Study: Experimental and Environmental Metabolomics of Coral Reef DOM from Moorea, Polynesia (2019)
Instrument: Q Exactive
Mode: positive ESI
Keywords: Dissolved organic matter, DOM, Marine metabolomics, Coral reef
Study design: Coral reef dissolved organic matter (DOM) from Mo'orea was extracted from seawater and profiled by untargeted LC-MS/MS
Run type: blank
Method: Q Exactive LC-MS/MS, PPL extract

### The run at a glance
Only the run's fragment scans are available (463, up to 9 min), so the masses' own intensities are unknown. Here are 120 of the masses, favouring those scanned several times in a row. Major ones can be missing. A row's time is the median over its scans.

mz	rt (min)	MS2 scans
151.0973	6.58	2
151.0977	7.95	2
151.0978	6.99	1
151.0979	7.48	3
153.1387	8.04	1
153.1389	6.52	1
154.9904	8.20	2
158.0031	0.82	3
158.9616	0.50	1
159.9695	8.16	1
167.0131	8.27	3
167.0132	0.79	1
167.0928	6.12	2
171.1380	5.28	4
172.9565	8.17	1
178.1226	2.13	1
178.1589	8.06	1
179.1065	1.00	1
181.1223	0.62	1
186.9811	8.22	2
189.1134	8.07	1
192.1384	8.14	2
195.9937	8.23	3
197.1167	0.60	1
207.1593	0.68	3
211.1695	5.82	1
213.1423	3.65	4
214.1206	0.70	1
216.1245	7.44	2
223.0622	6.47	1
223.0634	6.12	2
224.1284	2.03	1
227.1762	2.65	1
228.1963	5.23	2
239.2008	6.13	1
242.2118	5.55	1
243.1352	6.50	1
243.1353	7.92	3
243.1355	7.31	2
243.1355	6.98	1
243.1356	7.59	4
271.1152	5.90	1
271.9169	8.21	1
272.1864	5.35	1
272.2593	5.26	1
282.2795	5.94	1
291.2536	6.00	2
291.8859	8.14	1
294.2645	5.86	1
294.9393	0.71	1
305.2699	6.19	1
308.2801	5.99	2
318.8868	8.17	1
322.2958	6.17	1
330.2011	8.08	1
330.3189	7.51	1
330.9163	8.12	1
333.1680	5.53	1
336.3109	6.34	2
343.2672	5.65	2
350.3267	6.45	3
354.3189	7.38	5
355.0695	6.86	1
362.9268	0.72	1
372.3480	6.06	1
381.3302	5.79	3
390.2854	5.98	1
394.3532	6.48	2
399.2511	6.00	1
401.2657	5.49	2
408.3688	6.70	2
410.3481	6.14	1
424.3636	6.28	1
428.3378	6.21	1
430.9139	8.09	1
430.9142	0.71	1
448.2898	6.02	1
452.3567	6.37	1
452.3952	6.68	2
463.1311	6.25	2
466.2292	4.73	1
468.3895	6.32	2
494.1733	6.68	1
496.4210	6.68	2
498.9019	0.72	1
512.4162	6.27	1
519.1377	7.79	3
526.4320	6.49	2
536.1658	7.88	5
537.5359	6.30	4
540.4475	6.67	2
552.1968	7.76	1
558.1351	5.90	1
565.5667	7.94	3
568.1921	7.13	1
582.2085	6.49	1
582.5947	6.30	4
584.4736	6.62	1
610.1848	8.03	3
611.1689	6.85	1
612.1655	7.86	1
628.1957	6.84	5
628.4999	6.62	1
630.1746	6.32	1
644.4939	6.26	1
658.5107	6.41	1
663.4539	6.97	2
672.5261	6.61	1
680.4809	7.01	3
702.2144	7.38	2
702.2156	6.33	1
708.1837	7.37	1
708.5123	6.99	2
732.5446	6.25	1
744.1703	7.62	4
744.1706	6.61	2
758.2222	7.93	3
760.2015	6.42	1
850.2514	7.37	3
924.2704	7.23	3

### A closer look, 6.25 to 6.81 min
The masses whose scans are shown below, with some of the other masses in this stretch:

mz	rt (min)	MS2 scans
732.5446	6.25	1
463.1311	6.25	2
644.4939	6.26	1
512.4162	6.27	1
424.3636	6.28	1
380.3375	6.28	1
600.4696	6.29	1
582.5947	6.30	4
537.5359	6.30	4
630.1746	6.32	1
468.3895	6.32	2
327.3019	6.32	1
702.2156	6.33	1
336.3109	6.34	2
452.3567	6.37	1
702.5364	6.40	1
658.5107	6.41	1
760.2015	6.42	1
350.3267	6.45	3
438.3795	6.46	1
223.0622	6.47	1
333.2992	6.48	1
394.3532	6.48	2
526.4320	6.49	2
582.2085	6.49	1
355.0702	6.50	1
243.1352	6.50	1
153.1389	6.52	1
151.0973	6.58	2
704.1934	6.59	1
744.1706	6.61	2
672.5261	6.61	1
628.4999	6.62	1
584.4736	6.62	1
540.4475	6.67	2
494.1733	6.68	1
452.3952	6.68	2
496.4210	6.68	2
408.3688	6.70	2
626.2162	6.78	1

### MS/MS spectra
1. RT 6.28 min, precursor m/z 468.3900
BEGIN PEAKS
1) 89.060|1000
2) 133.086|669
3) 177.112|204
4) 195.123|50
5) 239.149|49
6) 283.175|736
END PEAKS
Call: Ion C24H54NO7+, likely [M+NH4]+ of C24H50O7; structure open. (p = 0.84). Likely class: Organooxygen compounds.
Chance of each structure for C24H50O7 [M+NH4]+: 38% Hexaethylene glycol monododecyl ether, CCCCCCCCCCCCOCCOCCOCCOCCOCCOCCO | 5% CCCCCCCCCCC(C)OCCOCCOCCOCCOCCOCCO (in silico) | 57% other
Assigned peaks: 283.175: C12H27O7+ | 239.149: C10H23O6+ | 195.123: C8H19O5+

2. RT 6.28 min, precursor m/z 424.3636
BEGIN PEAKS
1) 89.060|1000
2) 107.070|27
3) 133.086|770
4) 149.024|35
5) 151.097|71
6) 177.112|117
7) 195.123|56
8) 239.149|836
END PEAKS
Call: [M+NH4]+ of C22H46O6; probably Laureth-5, CCCCCCCCCCCCOCCOCCOCCOCCOCCO or a near isomer. (p = 0.78). Likely class: Organooxygen compounds.
Chance of each structure for C22H46O6 [M+NH4]+: 49% Laureth-5, CCCCCCCCCCCCOCCOCCOCCOCCOCCO | 17% CCCCCCCCCCC(C)OCCOCCOCCOCCOCCO | 9% CCCCCCCCCC(CC)OCCOCCOCCOCCOCCO | 4% CCCCCCCC(CCCC)OCCOCCOCCOCCOCCO | 21% other
Assigned peaks: 239.149: C10H23O6+ | 195.123: C8H19O5+ | 151.097: C6H15O4+

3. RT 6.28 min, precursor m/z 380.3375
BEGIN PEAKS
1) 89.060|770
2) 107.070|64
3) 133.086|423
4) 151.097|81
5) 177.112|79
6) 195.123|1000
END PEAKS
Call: Tentatively 3,6,9,12-Tetraoxatetracosan-1-ol, CCCCCCCCCCCCOCCOCCOCCOCCO or a related isomer (C20H42O5, [M+NH4]+). (p = 0.69). Likely class: Organooxygen compounds.
Assigned peaks: 195.123: C8H19O5+ | 151.097: C6H15O4+ | 107.070: C4H11O3+

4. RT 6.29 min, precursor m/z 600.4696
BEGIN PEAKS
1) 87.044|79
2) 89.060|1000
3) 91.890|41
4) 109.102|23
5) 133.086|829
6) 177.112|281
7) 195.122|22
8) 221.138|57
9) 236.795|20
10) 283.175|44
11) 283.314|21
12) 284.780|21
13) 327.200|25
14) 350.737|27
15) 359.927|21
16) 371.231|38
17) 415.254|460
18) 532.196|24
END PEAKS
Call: [M+NH4]+ of C30H62O10; probably Polidocanol, CCCCCCCCCCCCOCCOCCOCCOCCOCCOCCOCCOCCOCCO or a near isomer. (p = 0.72). Likely class: Organooxygen compounds.
Assigned peaks: 415.254: C18H39O10+ | 283.175: C12H27O7+ | 221.138: C10H21O5+ | 177.112: C8H17O4+ | 133.086: C6H13O3+ | 89.060: C4H9O2+ | 87.044: C4H7O2+

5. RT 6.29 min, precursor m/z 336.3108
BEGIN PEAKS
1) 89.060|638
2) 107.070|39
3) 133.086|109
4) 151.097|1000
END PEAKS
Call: [M+NH4]+ of C18H38O4; probably Triethylene Glycol Monododecyl Ether, CCCCCCCCCCCCOCCOCCOCCO or a near isomer. (p = 0.77). Likely class: Organooxygen compounds.
Assigned peaks: 151.097: C6H15O4+

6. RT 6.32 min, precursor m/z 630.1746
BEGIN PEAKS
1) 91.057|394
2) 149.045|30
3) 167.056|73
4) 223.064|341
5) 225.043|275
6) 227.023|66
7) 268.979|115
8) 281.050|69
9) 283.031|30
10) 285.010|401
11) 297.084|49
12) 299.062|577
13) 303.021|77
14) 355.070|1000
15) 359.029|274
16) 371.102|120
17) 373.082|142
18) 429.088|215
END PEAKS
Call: Likely siloxane background ion. (p = 0.95)

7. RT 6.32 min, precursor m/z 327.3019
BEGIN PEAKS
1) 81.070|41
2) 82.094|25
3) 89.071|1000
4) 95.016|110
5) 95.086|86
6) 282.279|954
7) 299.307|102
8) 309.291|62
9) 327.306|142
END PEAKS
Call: Ion C19H39N2O2+, likely [M+H]+ of C19H38N2O2; structure open. (p = 0.75). Likely class: Carboxylic acids and derivatives.
Assigned peaks: 309.291: C19H37N2O+ (H2O lost) | 299.307: C18H39N2O+ (CO lost) | 282.279: C18H36NO+ (CH3NO lost) | 95.086: C7H11+ | 89.071: C3H9N2O+ | 81.070: C6H9+

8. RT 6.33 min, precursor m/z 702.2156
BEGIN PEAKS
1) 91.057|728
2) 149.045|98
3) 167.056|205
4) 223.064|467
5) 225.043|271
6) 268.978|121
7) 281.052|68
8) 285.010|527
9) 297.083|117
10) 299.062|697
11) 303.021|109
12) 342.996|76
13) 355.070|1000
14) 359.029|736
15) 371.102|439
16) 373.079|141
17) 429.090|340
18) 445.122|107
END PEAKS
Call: Likely siloxane background ion. (p = 0.95)

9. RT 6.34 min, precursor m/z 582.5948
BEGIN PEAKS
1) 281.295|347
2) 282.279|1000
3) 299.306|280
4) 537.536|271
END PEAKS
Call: Tentatively N-[2-(hexadecanoylamino)ethyl]octadecanamide, CCCCCCCCCCCCCCCCCC(=O)NCCNC(=O)CCCCCCCCCCCCCCC or a related isomer (C36H72N2O2, [M+NH4]+). (p = 0.65).
Assigned peaks: 537.536: C34H69N2O2+ (C2H7N lost) | 299.306: C18H39N2O+ | 282.279: C18H36NO+ | 281.295: C18H37N2+

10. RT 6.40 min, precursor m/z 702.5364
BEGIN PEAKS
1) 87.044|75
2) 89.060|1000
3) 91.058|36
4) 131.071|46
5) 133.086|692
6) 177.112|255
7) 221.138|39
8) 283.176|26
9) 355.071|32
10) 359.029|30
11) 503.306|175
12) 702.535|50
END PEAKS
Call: Ion C35H76NO12+, likely [M+NH4]+ of C35H72O12; structure open. (p = 0.86). Likely class: Organooxygen compounds.
Chance of each structure for C35H72O12 [M+NH4]+: 46% CCCCCCCCCCCCCOCCOCCOCCOCCOCCOCCOCCOCCOCCOCCOCCO | 4% CC(C)CCCCCCCCCCOCCOCCOCCOCCOCCOCCOCCOCCOCCOCCOCCO | 50% other
Assigned peaks: 702.535: precursor | 503.306: C22H47O12+ | 177.112: C8H17O4+ | 133.086: C6H13O3+ | 131.071: C6H11O3+ | 89.060: C4H9O2+ | 87.044: C4H7O2+

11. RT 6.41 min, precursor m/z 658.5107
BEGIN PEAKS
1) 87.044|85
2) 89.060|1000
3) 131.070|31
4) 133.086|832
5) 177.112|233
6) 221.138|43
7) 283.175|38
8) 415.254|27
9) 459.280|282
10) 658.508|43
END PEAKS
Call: Ion C33H72NO11+, likely [M+NH4]+ of C33H68O11; structure open. (p = 0.78). Likely class: Organooxygen compounds.
Chance of each structure for C33H68O11 [M+NH4]+: 23% C13-Alcohol-10-ethoxylate, CCCCCCCCCCCCCOCCOCCOCCOCCOCCOCCOCCOCCOCCOCCO | 20% CCCCCCCCCCCC(C)OCCOCCOCCOCCOCCOCCOCCOCCOCCOCCO | 5% CC(C)CCCCCCCCCCOCCOCCOCCOCCOCCOCCOCCOCCOCCOCCO | 52% other
Assigned peaks: 658.508: precursor | 459.280: C20H43O11+ | 221.138: C10H21O5+ | 177.112: C8H17O4+ | 133.086: C6H13O3+ | 89.060: C4H9O2+ | 87.044: C4H7O2+

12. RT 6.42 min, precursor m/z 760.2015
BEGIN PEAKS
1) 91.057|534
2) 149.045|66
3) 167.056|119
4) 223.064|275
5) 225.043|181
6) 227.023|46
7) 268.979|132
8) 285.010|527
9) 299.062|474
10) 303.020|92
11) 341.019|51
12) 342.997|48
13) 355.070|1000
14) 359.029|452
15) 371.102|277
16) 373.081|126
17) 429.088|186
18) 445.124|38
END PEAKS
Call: Likely siloxane background ion. (p = 0.95)

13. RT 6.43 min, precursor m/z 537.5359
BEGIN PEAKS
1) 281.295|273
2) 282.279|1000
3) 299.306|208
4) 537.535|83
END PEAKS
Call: [M+H]+ of C34H68N2O2; probably N-[2-(hexadecanoylamino)ethyl]hexadecanamide, CCCCCCCCCCCCCCCC(=O)NCCNC(=O)CCCCCCCCCCCCCCC or a near isomer. (p = 0.73). Likely class: Fatty Acyls.
Assigned peaks: 537.535: precursor | 299.306: C18H39N2O+ | 282.279: C18H36NO+ | 281.295: C18H37N2+

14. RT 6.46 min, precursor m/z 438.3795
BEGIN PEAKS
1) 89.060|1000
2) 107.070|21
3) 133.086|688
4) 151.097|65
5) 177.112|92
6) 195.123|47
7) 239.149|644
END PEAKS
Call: Ion C23H52NO6+, likely [M+NH4]+ of C23H48O6; structure open. (p = 0.89). Likely class: Organooxygen compounds.
Chance of each structure for C23H48O6 [M+NH4]+: 20% 2-[2-[2-[2-(2-tridecoxyethoxy)ethoxy]ethoxy]ethoxy]ethanol, CCCCCCCCCCCCCOCCOCCOCCOCCOCCO | 11% CCCCCCCCCCCC(C)OCCOCCOCCOCCOCCO (in silico) | 69% other
Assigned peaks: 239.149: C10H23O6+ | 195.123: C8H19O5+ | 151.097: C6H15O4+

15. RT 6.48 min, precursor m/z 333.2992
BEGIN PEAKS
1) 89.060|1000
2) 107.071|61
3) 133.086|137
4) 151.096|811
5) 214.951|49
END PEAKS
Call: Tentatively 2-[2-(2-tridecoxyethoxy)ethoxy]ethanol, CCCCCCCCCCCCCOCCOCCOCCO or a related isomer (C19H40O4, [M+H]+). (p = 0.70). Likely class: Organooxygen compounds.
Assigned peaks: 151.096: C6H15O4+ | 107.071: C4H11O3+

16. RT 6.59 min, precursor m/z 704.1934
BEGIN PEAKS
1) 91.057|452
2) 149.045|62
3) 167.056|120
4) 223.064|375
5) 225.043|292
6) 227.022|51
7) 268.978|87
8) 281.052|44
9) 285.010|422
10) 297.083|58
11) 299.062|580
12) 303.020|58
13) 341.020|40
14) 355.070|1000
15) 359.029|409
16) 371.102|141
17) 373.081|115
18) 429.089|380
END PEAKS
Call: Likely siloxane background ion. (p = 0.95)

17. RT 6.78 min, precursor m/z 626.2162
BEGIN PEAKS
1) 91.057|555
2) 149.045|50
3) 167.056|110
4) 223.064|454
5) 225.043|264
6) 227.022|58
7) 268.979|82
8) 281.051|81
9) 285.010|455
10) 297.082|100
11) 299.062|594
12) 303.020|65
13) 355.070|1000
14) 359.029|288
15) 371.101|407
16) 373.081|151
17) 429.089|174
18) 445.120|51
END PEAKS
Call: Likely siloxane background ion. (p = 0.95)

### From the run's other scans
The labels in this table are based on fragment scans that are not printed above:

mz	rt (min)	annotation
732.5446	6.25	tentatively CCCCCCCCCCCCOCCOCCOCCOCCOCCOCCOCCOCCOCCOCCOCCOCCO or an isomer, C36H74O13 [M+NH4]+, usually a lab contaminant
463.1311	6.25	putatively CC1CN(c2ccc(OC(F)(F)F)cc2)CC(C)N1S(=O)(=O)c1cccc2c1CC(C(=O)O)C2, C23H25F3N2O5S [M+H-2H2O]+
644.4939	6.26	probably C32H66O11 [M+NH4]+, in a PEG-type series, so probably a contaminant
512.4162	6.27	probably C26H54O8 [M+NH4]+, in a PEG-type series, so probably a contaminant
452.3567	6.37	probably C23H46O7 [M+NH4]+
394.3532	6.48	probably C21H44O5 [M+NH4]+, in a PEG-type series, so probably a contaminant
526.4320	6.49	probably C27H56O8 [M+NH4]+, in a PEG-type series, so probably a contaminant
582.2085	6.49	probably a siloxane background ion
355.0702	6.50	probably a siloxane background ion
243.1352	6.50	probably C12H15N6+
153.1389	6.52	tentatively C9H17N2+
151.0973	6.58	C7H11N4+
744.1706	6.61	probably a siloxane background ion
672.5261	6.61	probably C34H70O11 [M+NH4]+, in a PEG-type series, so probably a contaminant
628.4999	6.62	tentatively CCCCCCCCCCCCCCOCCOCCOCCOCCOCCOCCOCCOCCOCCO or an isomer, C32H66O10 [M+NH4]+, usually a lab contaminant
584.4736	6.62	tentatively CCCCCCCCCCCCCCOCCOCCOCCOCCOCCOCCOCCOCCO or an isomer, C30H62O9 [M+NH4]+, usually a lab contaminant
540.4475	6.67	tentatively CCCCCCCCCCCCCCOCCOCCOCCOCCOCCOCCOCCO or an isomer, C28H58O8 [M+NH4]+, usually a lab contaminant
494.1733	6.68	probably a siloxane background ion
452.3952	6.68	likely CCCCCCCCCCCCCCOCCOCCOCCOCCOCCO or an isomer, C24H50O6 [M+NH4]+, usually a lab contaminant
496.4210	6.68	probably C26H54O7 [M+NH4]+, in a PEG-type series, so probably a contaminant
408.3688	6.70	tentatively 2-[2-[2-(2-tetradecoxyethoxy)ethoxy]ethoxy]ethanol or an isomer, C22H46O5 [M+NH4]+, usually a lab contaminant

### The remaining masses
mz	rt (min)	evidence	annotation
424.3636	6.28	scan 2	likely Laureth-5 or an isomer, C22H46O6 [M+NH4]+, usually a lab contaminant
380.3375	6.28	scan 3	tentatively 3,6,9,12-Tetraoxatetracosan-1-ol or an isomer, C20H42O5 [M+NH4]+, usually a lab contaminant
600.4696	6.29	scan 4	likely Polidocanol or an isomer, C30H62O10 [M+NH4]+, usually a lab contaminant
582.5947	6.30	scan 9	tentatively N-[2-(hexadecanoylamino)ethyl]octadecanamide or an isomer, C36H72N2O2 [M+NH4]+, usually a lab contaminant
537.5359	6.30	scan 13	likely N-[2-(hexadecanoylamino)ethyl]hexadecanamide or an isomer, C34H68N2O2 [M+H]+, usually a lab contaminant
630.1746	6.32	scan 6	probably a siloxane background ion
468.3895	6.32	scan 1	probably C24H50O7 [M+NH4]+, in a PEG-type series, so probably a contaminant
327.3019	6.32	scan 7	probably C19H38N2O2 [M+H]+
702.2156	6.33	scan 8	probably a siloxane background ion
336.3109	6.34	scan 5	likely Triethylene Glycol Monododecyl Ether or an isomer, C18H38O4 [M+NH4]+, usually a lab contaminant
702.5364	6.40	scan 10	probably C35H72O12 [M+NH4]+
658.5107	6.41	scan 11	probably C33H68O11 [M+NH4]+
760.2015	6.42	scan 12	probably a siloxane background ion
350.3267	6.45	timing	probably [M+NH4]+ of the molecule that gives 333.2992 (tentatively 2-[2-(2-tridecoxyethoxy)ethoxy]ethanol or an isomer), usually a lab contaminant
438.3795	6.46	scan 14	probably C23H48O6 [M+NH4]+, in a PEG-type series, so probably a contaminant
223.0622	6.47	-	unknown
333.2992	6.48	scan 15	tentatively 2-[2-(2-tridecoxyethoxy)ethoxy]ethanol or an isomer, C19H40O4 [M+H]+, usually a lab contaminant
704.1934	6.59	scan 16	probably a siloxane background ion
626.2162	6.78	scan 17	probably a siloxane background ion

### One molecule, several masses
- At 6.48 min, 2 masses probably come from one molecule, tentatively 2-[2-(2-tridecoxyethoxy)ethoxy]ethanol or an isomer (C19H40O4), usually a lab contaminant: 333.2992 [M+H]+ and 350.3267 [M+NH4]+.